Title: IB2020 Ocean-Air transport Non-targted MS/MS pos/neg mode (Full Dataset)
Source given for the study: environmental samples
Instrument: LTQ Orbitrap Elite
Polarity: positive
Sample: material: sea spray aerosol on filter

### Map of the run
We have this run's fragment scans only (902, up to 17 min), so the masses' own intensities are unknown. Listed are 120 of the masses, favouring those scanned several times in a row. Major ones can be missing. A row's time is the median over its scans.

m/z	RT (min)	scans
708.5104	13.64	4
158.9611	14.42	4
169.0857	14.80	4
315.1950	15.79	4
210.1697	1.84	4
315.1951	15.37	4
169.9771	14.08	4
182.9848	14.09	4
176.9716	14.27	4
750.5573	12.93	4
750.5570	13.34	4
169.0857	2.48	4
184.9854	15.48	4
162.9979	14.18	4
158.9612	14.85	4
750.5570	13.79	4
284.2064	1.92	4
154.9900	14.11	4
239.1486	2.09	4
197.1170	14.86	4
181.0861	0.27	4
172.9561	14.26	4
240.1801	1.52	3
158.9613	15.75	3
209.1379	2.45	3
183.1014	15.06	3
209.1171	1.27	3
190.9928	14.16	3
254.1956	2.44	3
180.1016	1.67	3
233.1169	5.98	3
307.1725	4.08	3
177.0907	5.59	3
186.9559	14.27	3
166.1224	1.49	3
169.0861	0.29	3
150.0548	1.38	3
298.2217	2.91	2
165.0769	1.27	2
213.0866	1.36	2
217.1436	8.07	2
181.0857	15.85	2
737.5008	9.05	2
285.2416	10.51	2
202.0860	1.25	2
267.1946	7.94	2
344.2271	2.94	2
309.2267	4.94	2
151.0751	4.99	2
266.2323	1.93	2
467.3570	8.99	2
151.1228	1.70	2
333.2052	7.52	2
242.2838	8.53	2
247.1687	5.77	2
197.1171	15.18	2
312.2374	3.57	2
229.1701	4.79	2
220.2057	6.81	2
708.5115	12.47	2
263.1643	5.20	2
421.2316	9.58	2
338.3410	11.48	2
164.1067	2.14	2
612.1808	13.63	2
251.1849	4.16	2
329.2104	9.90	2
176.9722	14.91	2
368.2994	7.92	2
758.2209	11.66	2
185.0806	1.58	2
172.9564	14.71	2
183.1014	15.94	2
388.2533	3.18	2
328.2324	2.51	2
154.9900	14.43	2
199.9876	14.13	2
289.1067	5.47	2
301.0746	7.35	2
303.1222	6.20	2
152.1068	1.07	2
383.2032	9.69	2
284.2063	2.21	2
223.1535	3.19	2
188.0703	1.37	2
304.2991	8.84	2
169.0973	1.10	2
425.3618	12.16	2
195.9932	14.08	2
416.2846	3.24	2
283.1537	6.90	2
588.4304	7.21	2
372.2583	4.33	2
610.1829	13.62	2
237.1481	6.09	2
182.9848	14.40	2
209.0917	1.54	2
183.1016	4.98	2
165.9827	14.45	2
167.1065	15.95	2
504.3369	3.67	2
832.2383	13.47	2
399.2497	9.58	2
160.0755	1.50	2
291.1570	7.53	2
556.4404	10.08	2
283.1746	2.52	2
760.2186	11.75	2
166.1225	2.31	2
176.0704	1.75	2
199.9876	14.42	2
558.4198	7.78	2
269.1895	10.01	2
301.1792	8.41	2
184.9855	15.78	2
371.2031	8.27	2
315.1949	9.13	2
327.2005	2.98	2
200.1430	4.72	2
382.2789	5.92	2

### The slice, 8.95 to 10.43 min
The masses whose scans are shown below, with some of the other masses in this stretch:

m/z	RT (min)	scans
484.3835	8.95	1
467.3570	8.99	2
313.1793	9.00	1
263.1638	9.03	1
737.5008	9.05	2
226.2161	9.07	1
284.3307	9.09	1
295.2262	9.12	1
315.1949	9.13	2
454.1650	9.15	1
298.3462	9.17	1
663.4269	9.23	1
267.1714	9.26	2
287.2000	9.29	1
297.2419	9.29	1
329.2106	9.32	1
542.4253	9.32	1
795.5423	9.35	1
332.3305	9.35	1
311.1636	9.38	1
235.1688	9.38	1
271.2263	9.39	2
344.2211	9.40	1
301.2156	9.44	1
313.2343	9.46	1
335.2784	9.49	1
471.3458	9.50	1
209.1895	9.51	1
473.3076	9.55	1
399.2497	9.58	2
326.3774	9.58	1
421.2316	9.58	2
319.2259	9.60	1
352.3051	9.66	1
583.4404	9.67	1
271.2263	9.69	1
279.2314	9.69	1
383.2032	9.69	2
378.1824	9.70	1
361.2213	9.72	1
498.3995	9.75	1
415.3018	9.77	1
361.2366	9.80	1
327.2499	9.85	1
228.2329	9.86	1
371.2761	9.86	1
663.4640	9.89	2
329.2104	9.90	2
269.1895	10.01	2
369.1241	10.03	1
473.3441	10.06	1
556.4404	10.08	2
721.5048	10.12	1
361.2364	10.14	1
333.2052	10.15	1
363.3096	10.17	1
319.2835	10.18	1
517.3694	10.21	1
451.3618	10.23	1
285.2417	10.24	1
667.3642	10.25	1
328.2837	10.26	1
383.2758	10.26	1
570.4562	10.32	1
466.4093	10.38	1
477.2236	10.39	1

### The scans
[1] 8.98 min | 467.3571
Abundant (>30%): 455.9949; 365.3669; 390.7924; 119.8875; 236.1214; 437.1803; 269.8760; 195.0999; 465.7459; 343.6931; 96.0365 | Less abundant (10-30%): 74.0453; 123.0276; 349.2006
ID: Best ion formula, uncertain: C24H51O8+. A better scan would help confirm this.

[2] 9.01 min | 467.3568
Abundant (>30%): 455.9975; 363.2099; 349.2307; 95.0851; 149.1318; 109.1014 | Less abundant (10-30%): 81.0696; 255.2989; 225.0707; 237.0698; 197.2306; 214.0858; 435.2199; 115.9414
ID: Best ion formula, uncertain: C24H51O8+. A better scan would help confirm this.

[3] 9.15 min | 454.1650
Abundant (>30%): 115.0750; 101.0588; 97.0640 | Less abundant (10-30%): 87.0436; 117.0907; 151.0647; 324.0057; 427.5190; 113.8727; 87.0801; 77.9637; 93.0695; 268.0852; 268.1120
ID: By mass alone: 117.0907 C6H13O2+, 115.0750 C6H11O2+, 97.0640 C6H9O+, 87.0801 C5H11O+, 87.0436 C4H7O2+. Formula: undetermined. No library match.

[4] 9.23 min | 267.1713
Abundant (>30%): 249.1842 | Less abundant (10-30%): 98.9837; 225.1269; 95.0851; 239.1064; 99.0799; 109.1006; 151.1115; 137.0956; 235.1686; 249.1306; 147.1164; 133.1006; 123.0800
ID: By mass alone: 151.1115 C10H15O+, 137.0956 C9H13O+, 109.1006 C8H13+, 99.0799 C6H11O+, 95.0851 C7H11+. Formula: undetermined. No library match.

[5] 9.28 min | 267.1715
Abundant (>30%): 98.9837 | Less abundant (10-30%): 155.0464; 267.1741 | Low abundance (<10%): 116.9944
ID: [M+H]+ of C12H27O4P, probably Tributyl phosphate, CCCCOP(=O)(OCCCC)OCCCC. Estimated probability 0.90. Class: Organic phosphoric acids and derivatives.
Chance of each structure for C12H27O4P [M+H]+:
0.90 Tributyl phosphate, CCCCOP(=O)(OCCCC)OCCCC
0.10 something else

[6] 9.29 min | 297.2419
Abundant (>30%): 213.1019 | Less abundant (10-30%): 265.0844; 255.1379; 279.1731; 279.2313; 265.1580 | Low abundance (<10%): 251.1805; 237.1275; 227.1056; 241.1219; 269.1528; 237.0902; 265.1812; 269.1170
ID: Losses from the precursor: H2O to 279.2313. Ion formula C18H33O3+; adduct and structure open. A better scan would help confirm this.

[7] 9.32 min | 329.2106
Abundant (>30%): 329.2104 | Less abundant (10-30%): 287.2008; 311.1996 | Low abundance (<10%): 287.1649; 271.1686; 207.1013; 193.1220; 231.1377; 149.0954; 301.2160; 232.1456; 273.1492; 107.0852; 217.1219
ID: Losses from the precursor: H2O to 311.1996, CO to 301.2160, C2H2O to 287.2008. Ion C21H29O3+, likely [M+H]+ of C21H28O3; structure open. Estimated probability 0.72.
Chance of each structure for C21H28O3 [M+H]+:
0.29 CCCCCc1cc(O)c2c(c1)OC(C)(C)C1=C2CC(C)CC1=O
0.05 CCCCCc1cc(O)c2c(c1)OC(C)(C)C1=C2C(=O)C(C)CC1
0.03 CCCCCc1cc(O)c2c(c1)OC(C)(C)C1=C2CC(C)(C)C1=O
0.63 something else

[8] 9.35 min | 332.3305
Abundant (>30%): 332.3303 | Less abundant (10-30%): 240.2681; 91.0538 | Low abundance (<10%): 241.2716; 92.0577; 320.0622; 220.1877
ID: Tentatively dodecyl-[(4-ethylphenyl)methyl]-dimethylazanium, CCCCCCCCCCCC[N+](C)(C)Cc1ccc(CC)cc1 or a related isomer (C23H42N, [M]+). Estimated probability 0.67. Class: Benzene and substituted derivatives. A better scan would help confirm this.

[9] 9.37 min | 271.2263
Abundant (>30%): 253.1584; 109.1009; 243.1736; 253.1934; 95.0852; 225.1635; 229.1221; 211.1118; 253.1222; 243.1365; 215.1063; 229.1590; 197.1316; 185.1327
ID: Best ion formula, uncertain: C16H31O3+. A better scan would help confirm this.

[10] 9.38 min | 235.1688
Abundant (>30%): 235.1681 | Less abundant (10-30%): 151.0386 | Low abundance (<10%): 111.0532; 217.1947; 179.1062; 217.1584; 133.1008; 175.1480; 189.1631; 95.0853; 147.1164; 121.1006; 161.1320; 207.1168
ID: Losses from the precursor: H2O to 217.1584, CH2O2 to 189.1631, C4H8 to 179.1062, C2H4O2 to 175.1480. Ion C15H23O2+, likely [M+H]+ of C15H22O2; structure open.

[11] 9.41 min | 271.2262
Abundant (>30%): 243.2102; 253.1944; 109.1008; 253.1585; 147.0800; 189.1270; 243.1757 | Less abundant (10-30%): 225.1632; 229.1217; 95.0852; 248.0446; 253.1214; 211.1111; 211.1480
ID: Best ion formula, uncertain: C16H31O3+. A better scan would help confirm this.

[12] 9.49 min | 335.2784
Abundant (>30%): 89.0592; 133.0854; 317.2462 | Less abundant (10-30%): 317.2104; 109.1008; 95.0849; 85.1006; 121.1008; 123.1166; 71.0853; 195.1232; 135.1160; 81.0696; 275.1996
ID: Best ion formula, uncertain: C18H39O5+. Estimated probability 0.59.

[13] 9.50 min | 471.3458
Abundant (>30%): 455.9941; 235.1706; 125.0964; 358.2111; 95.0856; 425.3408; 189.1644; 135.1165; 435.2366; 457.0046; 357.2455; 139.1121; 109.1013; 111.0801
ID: Losses from the precursor: CH2O2 to 425.3408. By mass alone: 135.1165 C10H15+, 111.0801 C7H11O+, 109.1013 C8H13+, 95.0856 C7H11+. Formula: undetermined. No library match.

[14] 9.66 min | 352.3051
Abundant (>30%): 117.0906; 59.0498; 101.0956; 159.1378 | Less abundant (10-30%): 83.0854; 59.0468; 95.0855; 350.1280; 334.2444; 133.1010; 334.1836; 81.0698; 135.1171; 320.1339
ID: By mass alone: 133.1010 C10H13+, 117.0906 C6H13O2+, 101.0956 C6H13O+, 95.0855 C7H11+, 83.0854 C6H11+. Formula: undetermined. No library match.

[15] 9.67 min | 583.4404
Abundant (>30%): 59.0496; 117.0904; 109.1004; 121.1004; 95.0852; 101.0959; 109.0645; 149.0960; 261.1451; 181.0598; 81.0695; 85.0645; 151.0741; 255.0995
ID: Ion C30H63O10+, likely [M+H]+ of C30H62O10; structure open. Estimated probability 0.83. Class: Organooxygen compounds. A better scan would help confirm this.
Chance of each structure for C30H62O10 [M+H]+:
0.11 CC(O)COC(C)COC(C)COC(C)COC(C)COC(C)COC(C)COC(C)COC(C)COC(C)C (in silico)
0.05 CCCCCCCCCCOCC(C)OCC(C)OCCOCCOCCOCCOCCOCCOCCO
0.84 something else

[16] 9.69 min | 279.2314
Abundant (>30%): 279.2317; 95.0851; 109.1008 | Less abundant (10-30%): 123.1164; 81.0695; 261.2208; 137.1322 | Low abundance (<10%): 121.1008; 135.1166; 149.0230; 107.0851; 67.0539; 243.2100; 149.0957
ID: C18H30O2, seen as [M+H]+: FA 18:3. (fatty acid)

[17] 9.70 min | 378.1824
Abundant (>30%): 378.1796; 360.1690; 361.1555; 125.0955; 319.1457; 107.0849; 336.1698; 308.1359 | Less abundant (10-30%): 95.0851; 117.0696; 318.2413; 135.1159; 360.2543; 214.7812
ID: Losses from the precursor: NH3 to 361.1555. By mass alone: 125.0955 C8H13O+, 117.0696 C9H9+, 107.0849 C8H11+, 95.0851 C7H11+. Formula: undetermined. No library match.

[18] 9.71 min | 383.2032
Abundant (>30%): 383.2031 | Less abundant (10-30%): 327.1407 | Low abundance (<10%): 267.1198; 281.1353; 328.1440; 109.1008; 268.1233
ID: Losses from the precursor: C4H8 to 327.1407. [M+Na]+ of C18H32O7, probably Tributyl citrate, CCCCOC(=O)CC(O)(CC(=O)OCCCC)C(=O)OCCCC. Estimated probability 0.86. Class: Carboxylic acids and derivatives.
Chance of each structure for C18H32O7 [M+Na]+:
0.86 Tributyl citrate, CCCCOC(=O)CC(O)(CC(=O)OCCCC)C(=O)OCCCC
0.06 tris(2-methylpropyl) 2-hydroxypropane-1,2,3-tricarboxylate, CC(C)COC(=O)CC(O)(CC(=O)OCC(C)C)C(=O)OCC(C)C
0.08 something else

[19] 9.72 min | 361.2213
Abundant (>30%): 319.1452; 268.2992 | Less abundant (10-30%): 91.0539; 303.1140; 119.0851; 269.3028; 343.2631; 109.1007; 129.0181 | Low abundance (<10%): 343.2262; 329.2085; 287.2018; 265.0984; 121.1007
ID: Comes out with scan 18, and the two masses fit one molecule, C18H32O7, as [M+Na]+ there and [M+H]+ here. That would make the ion C18H33O7+.

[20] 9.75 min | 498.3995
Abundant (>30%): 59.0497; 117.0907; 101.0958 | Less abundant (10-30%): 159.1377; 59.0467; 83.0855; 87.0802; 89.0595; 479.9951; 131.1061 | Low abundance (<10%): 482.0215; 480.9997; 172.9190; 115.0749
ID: Best ion formula, uncertain: C25H56NO8+. A better scan would help confirm this. Estimated probability 0.73.
Chance of each structure for C25H52O8 [M+NH4]+:
0.24 CCCCCCCCCCCOCCOCCOCCOCCOCCOCCOCCO
0.05 CCCCCCCCCCCCOCC(O)COCCOCCOCCOCCOCCO
0.71 something else

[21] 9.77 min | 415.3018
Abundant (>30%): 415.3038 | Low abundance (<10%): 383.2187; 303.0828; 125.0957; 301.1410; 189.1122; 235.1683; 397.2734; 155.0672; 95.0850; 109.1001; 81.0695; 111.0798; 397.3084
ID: Ion formula C21H44NaO6+; adduct and structure open. Another ion of the same compound would help confirm this.

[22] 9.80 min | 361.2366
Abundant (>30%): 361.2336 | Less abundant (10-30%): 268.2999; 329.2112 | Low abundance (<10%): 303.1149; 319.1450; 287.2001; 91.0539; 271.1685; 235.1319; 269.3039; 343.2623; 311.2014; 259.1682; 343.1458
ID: Losses from the precursor: CH4O to 329.2112. By mass alone: 91.0539 C7H7+. Often a marker: 91.0539 (benzyl or tropylium); isomers are possible. Formula: undetermined. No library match.

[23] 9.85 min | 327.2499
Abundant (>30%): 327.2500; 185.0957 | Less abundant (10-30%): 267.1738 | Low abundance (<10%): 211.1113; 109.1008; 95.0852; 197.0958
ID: Ion formula C17H36NaO4+; adduct and structure open. Another ion of the same compound would help confirm this.

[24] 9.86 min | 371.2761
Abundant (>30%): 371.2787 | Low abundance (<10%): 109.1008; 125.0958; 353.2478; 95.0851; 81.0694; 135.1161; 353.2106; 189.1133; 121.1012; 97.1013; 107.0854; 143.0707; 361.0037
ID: Best ion formula, uncertain: C21H39O5+. Estimated probability 0.78.

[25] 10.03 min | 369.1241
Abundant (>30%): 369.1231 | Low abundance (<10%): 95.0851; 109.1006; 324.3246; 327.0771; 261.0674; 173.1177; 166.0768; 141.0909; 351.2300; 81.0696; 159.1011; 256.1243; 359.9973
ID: Losses from the precursor: C3H6 to 327.0771. Ion C21H22O4P+, likely [M+H]+ of C21H21O4P; structure open. Estimated probability 0.91. Class: Organic phosphoric acids and derivatives. A better scan would help confirm this.

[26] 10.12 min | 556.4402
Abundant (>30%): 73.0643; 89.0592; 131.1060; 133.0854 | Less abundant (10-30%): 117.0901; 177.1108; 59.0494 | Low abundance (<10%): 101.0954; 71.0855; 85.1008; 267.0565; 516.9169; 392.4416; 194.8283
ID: Likely Octaethylene glycol monododecyl ether, CCCCCCCCCCCCOCCOCCOCCOCCOCCOCCOCCOCCO or a close isomer (C28H58O9, [M+NH4]+). Estimated probability 0.71. Class: Organooxygen compounds.

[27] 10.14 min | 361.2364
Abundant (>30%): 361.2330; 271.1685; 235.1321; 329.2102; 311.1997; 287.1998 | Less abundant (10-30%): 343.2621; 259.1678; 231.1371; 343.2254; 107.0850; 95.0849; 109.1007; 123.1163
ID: Ion formula C22H33O4+; adduct and structure open. Estimated probability 1.00.

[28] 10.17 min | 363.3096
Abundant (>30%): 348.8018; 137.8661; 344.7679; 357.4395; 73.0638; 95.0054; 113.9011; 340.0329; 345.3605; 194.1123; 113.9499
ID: Ion formula C20H43O5+; adduct and structure open. A better scan would help confirm this.

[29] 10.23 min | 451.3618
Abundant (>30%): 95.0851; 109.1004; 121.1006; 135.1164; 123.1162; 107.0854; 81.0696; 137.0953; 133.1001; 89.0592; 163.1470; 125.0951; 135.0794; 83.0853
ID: Tentatively Hexaethylene glycol monododecyl ether, CCCCCCCCCCCCOCCOCCOCCOCCOCCOCCO or a related isomer (C24H50O7, [M+H]+). Estimated probability 0.50. Class: Organooxygen compounds. A better scan would help confirm this.

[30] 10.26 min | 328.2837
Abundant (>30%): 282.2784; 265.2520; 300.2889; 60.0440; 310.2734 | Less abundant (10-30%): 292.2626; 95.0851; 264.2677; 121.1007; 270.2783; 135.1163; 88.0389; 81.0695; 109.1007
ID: Ion formula C19H38NO3+; adduct and structure open. Estimated probability 1.00.

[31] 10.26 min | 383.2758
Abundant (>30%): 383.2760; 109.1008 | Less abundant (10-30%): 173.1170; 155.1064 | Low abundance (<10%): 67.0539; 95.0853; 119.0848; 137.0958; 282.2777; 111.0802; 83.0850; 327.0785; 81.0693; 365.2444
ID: Best ion formula, uncertain: C20H40NaO5+. Estimated probability 0.51.

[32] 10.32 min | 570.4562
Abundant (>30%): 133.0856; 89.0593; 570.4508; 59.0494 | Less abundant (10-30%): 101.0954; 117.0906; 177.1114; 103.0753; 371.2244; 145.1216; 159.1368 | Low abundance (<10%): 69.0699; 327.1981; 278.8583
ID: Tentatively CCCCCCCCCCCCCOCCOCCOCCOCCOCCOCCOCCOCCO or a related isomer (C29H60O9, [M+NH4]+). Estimated probability 0.52. Class: Organooxygen compounds. A better scan would help confirm this.
Chance of each structure for C29H60O9 [M+NH4]+:
0.37 CCCCCCCCCCCCCOCCOCCOCCOCCOCCOCCOCCOCCO
0.09 CC(C)CCCCCCCCCCOCCOCCOCCOCCOCCOCCOCCOCCO
0.54 something else

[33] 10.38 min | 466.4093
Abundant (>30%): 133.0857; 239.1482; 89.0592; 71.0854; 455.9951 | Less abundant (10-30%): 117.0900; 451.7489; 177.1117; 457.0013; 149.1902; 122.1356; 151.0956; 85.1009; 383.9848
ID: Tentatively CCCCCCCCCCCCCCCOCCOCCOCCOCCOCCO or a related isomer (C25H52O6, [M+NH4]+). Estimated probability 0.50.
Chance of each structure for C25H52O6 [M+NH4]+:
0.42 CCCCCCCCCCCCCCCOCCOCCOCCOCCOCCO
0.58 something else

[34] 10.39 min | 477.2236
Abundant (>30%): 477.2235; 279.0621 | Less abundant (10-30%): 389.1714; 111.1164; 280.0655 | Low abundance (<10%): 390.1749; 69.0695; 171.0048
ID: Tentatively CC(C)C(=O)OCC(C)(C)C(OC(=O)c1ccccc1C(=O)OCc1ccccc1)C(C)C or a related isomer (C27H34O6, [M+Na]+). Estimated probability 0.56. Class: Benzene and substituted derivatives.

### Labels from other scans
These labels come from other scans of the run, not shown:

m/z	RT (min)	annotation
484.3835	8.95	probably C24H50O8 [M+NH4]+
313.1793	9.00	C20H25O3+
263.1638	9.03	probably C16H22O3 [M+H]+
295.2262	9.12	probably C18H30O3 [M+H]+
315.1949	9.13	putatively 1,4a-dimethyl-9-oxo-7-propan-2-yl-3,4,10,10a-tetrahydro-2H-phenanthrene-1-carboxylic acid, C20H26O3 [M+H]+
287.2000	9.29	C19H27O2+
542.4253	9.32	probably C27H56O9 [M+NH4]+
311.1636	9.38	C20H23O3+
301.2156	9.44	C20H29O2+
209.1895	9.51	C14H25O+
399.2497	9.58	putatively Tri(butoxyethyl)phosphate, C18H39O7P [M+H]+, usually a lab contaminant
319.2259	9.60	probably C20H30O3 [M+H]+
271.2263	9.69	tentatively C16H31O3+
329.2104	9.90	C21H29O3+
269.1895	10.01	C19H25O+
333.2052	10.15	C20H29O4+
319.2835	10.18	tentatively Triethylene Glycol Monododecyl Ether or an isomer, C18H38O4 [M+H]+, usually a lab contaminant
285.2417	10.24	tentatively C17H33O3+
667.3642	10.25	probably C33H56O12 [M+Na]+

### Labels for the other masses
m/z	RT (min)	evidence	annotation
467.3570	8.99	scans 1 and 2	tentatively C24H51O8+
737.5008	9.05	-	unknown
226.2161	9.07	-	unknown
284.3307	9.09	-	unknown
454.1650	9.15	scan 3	unknown
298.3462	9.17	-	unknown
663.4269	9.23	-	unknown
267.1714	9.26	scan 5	likely Tributyl phosphate, C12H27O4P [M+H]+, usually a lab contaminant
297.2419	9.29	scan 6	probably C18H33O3+
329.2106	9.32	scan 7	probably C21H28O3 [M+H]+
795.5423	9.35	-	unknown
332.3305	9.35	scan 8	tentatively dodecyl-[(4-ethylphenyl)methyl]-dimethylazanium or an isomer, C23H42N [M]+, usually a lab contaminant
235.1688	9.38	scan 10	probably C15H22O2 [M+H]+
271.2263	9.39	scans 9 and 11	tentatively C16H31O3+
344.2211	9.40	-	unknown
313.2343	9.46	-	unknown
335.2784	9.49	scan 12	tentatively C18H39O5+
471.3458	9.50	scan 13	unknown
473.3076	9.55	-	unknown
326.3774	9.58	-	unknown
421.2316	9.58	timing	probably [M+Na]+ of the molecule that gives 399.2497 (putatively Tri(butoxyethyl)phosphate), usually a lab contaminant
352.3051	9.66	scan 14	unknown
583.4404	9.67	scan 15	probably C30H62O10 [M+H]+
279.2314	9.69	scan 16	putatively FA 18:3, C18H30O2 [M+H]+
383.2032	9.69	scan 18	likely Tributyl citrate, C18H32O7 [M+Na]+, usually a lab contaminant
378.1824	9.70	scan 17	unknown
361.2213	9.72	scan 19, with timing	probably [M+H]+ of the molecule that gives 383.2032 (likely Tributyl citrate), usually a lab contaminant
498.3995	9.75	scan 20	tentatively C25H56NO8+
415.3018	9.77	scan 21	probably C21H44NaO6+
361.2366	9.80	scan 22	unknown
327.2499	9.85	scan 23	probably C17H36NaO4+
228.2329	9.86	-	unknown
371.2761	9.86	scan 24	tentatively C21H39O5+
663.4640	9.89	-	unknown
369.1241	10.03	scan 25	probably C21H21O4P [M+H]+
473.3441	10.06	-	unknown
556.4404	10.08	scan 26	likely Octaethylene glycol monododecyl ether or an isomer, C28H58O9 [M+NH4]+, usually a lab contaminant
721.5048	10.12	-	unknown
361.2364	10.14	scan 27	C22H33O4+
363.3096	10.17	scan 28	probably C20H43O5+
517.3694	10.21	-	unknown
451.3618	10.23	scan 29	tentatively Hexaethylene glycol monododecyl ether or an isomer, C24H50O7 [M+H]+, usually a lab contaminant
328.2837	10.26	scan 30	C19H38NO3+
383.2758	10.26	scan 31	tentatively C20H40NaO5+
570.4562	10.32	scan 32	tentatively CCCCCCCCCCCCCOCCOCCOCCOCCOCCOCCOCCOCCO or an isomer, C29H60O9 [M+NH4]+, usually a lab contaminant
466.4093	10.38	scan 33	tentatively CCCCCCCCCCCCCCCOCCOCCOCCOCCOCCO or an isomer, C25H52O6 [M+NH4]+, usually a lab contaminant
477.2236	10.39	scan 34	tentatively CC(C)C(=O)OCC(C)(C)C(OC(=O)c1ccccc1C(=O)OCc1ccccc1)C(C)C or an isomer, C27H34O6 [M+Na]+, usually a lab contaminant

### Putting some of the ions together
- At 9.58 min, 2 masses probably come from one molecule, putatively Tri(butoxyethyl)phosphate (C18H39O7P), usually a lab contaminant: 399.2497 [M+H]+ and 421.2316 [M+Na]+.
- At 9.69 min, 2 masses probably come from one molecule, likely Tributyl citrate (C18H32O7), usually a lab contaminant: 383.2032 [M+Na]+ and 361.2213 [M+H]+.